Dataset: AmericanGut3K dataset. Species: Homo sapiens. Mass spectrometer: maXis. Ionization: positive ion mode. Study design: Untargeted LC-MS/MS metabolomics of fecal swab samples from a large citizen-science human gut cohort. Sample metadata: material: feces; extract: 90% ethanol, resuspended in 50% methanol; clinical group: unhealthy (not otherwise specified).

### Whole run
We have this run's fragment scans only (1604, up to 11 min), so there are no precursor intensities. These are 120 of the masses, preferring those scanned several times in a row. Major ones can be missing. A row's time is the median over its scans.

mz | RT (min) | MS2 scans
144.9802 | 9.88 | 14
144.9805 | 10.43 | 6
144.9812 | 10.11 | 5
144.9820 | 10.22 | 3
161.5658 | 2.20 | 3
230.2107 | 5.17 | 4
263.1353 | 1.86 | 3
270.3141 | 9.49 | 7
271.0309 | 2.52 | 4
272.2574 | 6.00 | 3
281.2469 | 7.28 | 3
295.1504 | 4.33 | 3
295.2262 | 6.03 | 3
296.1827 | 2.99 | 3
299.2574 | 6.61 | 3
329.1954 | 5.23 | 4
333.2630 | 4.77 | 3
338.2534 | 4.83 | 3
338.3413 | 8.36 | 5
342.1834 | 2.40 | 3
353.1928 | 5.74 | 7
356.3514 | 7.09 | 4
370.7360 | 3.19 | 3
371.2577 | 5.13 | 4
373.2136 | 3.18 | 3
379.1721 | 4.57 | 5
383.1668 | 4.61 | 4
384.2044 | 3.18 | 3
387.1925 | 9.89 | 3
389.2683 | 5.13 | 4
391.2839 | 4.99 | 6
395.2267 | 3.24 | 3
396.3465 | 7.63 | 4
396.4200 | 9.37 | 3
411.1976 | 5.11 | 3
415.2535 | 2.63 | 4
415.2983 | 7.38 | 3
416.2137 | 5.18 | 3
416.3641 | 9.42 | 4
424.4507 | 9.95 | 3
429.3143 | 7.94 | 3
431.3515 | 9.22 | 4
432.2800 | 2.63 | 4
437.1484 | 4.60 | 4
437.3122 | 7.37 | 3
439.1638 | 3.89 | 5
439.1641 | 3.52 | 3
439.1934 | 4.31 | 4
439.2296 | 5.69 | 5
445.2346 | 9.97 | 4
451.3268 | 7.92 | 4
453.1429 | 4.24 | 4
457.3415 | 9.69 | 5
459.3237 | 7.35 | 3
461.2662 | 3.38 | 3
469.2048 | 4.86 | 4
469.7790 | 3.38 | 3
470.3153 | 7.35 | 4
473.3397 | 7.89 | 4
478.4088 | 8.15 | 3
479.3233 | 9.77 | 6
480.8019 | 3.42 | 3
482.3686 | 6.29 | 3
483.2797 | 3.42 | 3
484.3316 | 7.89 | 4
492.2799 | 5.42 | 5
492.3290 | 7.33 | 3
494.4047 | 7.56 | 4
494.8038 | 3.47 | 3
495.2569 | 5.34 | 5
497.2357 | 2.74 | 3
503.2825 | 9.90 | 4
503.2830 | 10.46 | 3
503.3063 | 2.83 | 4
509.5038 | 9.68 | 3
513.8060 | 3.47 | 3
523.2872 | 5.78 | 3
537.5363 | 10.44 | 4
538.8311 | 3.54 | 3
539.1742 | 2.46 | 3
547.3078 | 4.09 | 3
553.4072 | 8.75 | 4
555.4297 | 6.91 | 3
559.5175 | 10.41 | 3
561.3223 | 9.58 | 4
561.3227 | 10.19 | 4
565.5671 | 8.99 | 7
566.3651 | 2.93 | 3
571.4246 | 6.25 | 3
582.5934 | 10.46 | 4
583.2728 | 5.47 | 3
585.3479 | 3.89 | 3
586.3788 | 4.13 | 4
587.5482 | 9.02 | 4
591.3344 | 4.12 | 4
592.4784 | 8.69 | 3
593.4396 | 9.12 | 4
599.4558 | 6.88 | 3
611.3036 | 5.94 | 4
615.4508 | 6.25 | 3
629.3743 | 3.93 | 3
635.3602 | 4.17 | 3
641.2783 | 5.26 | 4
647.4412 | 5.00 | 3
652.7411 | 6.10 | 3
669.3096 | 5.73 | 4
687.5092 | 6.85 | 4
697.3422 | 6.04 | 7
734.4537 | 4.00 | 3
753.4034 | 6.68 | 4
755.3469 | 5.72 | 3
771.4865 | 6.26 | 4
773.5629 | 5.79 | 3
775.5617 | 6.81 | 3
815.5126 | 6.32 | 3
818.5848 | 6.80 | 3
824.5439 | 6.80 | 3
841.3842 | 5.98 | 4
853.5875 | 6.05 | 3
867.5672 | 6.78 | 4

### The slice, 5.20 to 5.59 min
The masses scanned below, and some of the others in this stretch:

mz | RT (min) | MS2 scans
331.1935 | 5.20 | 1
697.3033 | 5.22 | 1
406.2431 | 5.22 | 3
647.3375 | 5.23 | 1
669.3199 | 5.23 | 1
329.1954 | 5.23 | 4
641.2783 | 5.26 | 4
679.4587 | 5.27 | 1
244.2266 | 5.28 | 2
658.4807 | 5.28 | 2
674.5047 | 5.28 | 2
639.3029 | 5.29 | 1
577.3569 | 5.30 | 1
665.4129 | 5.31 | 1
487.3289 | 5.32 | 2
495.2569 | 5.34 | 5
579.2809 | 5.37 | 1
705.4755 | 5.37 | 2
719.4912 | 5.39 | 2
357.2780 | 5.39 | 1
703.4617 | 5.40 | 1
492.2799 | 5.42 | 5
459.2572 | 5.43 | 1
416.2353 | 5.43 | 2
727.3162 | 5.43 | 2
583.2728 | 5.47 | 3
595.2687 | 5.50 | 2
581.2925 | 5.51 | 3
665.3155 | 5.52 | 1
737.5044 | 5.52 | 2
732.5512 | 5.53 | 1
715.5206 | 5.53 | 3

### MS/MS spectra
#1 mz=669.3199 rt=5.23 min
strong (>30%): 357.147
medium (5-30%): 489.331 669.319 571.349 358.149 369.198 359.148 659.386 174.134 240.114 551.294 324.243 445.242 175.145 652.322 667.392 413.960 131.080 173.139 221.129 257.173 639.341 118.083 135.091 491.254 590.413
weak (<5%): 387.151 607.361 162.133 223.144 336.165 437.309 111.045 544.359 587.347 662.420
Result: Small ions: 135.091 C8H11N2+, 131.080 C5H11N2O2+. Formula: undetermined. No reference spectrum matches.

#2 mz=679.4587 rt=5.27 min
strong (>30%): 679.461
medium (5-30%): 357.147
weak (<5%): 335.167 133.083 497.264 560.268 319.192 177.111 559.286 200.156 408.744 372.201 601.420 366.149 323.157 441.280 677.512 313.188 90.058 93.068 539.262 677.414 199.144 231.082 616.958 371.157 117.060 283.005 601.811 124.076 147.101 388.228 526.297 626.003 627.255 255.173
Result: Tentative composition C33H68NaO12+. Another ion of the same compound would help confirm this.

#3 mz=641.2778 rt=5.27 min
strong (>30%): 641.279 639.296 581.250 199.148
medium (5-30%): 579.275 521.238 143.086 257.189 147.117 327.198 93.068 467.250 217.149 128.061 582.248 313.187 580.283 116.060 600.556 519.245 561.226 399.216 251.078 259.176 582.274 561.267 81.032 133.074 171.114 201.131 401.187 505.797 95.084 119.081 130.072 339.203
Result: Small ions: 147.117 C11H15+, 143.086 C11H11+. Formula: undetermined. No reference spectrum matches.

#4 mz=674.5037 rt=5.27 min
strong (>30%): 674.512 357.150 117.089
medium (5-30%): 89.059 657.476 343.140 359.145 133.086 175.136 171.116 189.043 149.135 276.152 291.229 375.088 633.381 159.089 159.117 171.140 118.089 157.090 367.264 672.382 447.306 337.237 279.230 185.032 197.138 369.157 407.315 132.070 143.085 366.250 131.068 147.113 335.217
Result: Precursor loses NH3 to 657.476. Small ions: 159.117 C12H15+, 143.085 C11H11+, 133.086 C6H13O3+, 89.059 C4H9O2+. Formula: undetermined. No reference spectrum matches.

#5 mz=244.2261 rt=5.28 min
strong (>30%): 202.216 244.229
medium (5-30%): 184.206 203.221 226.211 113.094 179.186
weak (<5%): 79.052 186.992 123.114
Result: Ion C14H30NO2+, likely [M+H]+ of C14H29NO2; structure open. A better scan would help confirm this. Estimated probability 0.79.
Peak formulas, by exact mass: m/z 244.229 C14H30NO2+ (precursor); m/z 202.216 C12H28NO+ loss of C2H2O; m/z 184.206 C12H26N+ loss of C2H4O2

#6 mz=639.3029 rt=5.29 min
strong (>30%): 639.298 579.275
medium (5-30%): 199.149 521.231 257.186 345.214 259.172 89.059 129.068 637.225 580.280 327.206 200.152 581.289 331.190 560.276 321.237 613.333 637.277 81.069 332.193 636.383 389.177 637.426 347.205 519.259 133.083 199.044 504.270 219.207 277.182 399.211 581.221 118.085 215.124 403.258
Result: Tentative composition C30H48NaO13+. A better scan would help confirm this. Estimated probability 0.52.
Peak formulas, by exact mass: m/z 639.298 C30H48NaO13+ (precursor); m/z 581.289 C28H46NaO11+ loss of C2H2O2; m/z 581.221 C26H38NaO13+ loss of C4H10; m/z 579.275 C28H44NaO11+ loss of C2H4O2; m/z 521.231 C25H38NaO10+ loss of C5H10O3; m/z 519.259 C28H39O9+; m/z 332.193 C18H29NaO4+•; m/z 331.190 C20H27O4+; m/z 257.186 C16H26NaO+; m/z 215.124 C9H20NaO4+; m/z 199.149 C15H19+; m/z 199.044 C5H11O8+; m/z 89.059 C4H9O2+; m/z 81.069 C6H9+

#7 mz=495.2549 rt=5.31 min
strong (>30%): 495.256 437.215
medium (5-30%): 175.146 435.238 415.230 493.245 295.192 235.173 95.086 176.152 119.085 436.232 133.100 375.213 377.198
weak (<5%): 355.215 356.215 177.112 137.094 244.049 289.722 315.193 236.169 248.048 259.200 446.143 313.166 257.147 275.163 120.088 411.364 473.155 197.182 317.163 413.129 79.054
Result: Tentative composition C24H40NaO9+. A better scan would help confirm this. Estimated probability 0.80.
Peak formulas, by exact mass: m/z 495.256 C24H40NaO9+ (precursor); m/z 435.238 C24H35O7+; m/z 375.213 C20H32NaO5+ loss of C4H8O4; m/z 315.193 C18H28NaO3+ loss of C6H12O6; m/z 275.163 C17H23O3+; m/z 137.094 C7H14NaO+; m/z 133.100 C10H13+; m/z 119.085 C9H11+; m/z 95.086 C7H11+; m/z 79.054 C6H7+

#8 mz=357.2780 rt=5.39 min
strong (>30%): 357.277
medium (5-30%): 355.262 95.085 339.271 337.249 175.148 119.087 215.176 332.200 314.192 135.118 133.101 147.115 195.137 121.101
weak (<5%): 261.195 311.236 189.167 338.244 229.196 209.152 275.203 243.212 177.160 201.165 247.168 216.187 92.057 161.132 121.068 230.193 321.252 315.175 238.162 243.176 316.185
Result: Composition C24H37O2+; not identified further.

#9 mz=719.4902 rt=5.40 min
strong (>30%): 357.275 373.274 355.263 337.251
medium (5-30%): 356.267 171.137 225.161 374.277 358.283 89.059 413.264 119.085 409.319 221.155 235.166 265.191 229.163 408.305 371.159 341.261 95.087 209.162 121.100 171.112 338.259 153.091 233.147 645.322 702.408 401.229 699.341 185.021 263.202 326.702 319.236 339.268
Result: Small ions: 121.100 C9H13+, 119.085 C9H11+, 89.059 C4H9O2+. Formula: undetermined. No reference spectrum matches.

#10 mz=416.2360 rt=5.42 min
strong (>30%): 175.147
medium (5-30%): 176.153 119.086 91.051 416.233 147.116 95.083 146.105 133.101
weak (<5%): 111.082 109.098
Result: [M+H]+ of C23H33N3O2S; best candidate, uncertain: Cc1cc(C(C)(C)C)cc(C)c1CN1CCN(c2ccc(S(N)(=O)=O)cc2)CC1. Estimated probability 0.50.
Possible structures for C23H33N3O2S [M+H]+ (probability): Cc1cc(C(C)(C)C)cc(C)c1CN1CCN(c2ccc(S(N)(=O)=O)cc2)CC1, p=0.50; none of these, p=0.50
Peak formulas, by exact mass: m/z 416.233 C23H34N3O2S+ (precursor); m/z 175.147 C13H19+; m/z 147.116 C11H15+; m/z 133.101 C10H13+; m/z 119.086 C9H11+; m/z 91.051 C2H7N2O2+

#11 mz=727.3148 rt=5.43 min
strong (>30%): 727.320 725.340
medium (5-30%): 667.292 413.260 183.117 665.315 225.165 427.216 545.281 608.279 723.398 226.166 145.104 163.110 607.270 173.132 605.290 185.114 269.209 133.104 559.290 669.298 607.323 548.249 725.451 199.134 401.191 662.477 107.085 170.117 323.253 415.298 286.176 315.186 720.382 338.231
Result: Precursor loses C2H4O2 to 667.292. Small ions: 173.132 C13H17+, 107.085 C8H11+. Formula: undetermined. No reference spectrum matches.

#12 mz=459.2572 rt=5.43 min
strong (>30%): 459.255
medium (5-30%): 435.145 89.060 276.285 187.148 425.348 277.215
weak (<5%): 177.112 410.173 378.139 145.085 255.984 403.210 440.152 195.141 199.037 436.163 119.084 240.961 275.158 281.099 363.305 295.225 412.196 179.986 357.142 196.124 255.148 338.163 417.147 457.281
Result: Composition C21H40NaO9+; not identified further. Another ion of the same compound would help confirm this.

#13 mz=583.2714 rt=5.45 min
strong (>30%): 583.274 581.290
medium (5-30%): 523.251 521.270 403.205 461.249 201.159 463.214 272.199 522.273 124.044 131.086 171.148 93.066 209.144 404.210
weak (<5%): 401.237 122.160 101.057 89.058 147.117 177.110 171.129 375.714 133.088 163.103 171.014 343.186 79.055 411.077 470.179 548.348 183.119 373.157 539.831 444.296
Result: Tentative composition C27H44NaO12+. A better scan would help confirm this.

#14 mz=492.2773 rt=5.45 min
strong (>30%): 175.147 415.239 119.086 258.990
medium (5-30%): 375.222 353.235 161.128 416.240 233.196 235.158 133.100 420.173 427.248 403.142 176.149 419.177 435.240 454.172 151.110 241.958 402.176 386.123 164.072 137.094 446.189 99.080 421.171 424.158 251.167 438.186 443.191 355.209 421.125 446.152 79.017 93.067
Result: Tentative composition C23H42NO10+. A better scan would help confirm this.

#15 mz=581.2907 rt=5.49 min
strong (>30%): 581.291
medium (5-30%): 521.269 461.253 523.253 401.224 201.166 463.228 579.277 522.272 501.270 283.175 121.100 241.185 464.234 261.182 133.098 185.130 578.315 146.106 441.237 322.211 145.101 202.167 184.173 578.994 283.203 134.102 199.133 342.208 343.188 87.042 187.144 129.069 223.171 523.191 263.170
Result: Tentative composition C28H46NaO11+. A better scan would help confirm this.

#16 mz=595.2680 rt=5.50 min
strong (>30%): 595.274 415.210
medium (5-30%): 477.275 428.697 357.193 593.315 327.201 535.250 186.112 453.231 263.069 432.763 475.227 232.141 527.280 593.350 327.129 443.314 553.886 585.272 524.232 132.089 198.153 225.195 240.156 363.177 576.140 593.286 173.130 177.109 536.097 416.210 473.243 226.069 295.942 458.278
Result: Tentative composition C28H44NaO12+. A better scan would help confirm this.

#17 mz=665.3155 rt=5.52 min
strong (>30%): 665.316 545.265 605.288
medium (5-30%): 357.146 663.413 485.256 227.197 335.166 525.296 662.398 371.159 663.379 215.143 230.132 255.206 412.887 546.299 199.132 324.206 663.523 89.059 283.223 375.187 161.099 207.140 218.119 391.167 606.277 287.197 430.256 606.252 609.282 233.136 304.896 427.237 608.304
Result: Tentative composition C32H50NaO13+. A better scan would help confirm this.

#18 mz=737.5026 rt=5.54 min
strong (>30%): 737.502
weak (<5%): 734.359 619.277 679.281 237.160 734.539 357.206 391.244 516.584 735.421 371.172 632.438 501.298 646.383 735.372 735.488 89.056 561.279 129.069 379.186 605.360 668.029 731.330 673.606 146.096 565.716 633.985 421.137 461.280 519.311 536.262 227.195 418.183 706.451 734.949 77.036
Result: Tentative composition C36H74NaO13+. Another ion of the same compound would help confirm this.

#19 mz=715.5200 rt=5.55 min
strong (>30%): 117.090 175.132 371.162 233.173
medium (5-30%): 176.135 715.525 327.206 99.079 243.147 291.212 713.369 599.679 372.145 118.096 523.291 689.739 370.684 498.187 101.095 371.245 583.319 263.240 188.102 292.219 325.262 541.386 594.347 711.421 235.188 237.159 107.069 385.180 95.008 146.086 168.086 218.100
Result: Tentative composition C36H75O13+.

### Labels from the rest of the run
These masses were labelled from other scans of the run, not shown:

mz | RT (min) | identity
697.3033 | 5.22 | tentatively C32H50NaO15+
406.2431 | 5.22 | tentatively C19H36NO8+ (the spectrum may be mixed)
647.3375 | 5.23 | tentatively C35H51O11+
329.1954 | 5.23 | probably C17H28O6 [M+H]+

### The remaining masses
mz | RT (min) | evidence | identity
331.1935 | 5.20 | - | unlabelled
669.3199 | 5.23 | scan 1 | unlabelled
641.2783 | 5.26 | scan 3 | unlabelled
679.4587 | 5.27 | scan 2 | tentatively C33H68NaO12+
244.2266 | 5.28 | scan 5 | probably C14H29NO2 [M+H]+
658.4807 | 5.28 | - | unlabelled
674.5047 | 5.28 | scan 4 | unlabelled
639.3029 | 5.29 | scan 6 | tentatively C30H48NaO13+
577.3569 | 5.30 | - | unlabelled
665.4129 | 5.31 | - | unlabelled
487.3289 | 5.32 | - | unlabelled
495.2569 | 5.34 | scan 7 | tentatively C24H40NaO9+
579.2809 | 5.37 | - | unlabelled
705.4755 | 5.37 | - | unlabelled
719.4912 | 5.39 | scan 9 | unlabelled
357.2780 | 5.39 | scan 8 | probably C24H37O2+
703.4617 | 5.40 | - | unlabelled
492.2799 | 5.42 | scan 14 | tentatively C23H42NO10+
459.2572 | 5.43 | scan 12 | probably C21H40NaO9+
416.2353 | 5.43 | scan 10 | tentatively Cc1cc(C(C)(C)C)cc(C)c1CN1CCN(c2ccc(S(N)(=O)=O)cc2)CC1, C23H33N3O2S [M+H]+
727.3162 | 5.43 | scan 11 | unlabelled
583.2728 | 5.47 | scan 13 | tentatively C27H44NaO12+
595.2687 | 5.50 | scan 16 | tentatively C28H44NaO12+
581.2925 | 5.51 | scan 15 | tentatively C28H46NaO11+
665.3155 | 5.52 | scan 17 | tentatively C32H50NaO13+
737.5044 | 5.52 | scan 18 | tentatively C36H74NaO13+
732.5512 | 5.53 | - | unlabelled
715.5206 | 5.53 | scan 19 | tentatively C36H75O13+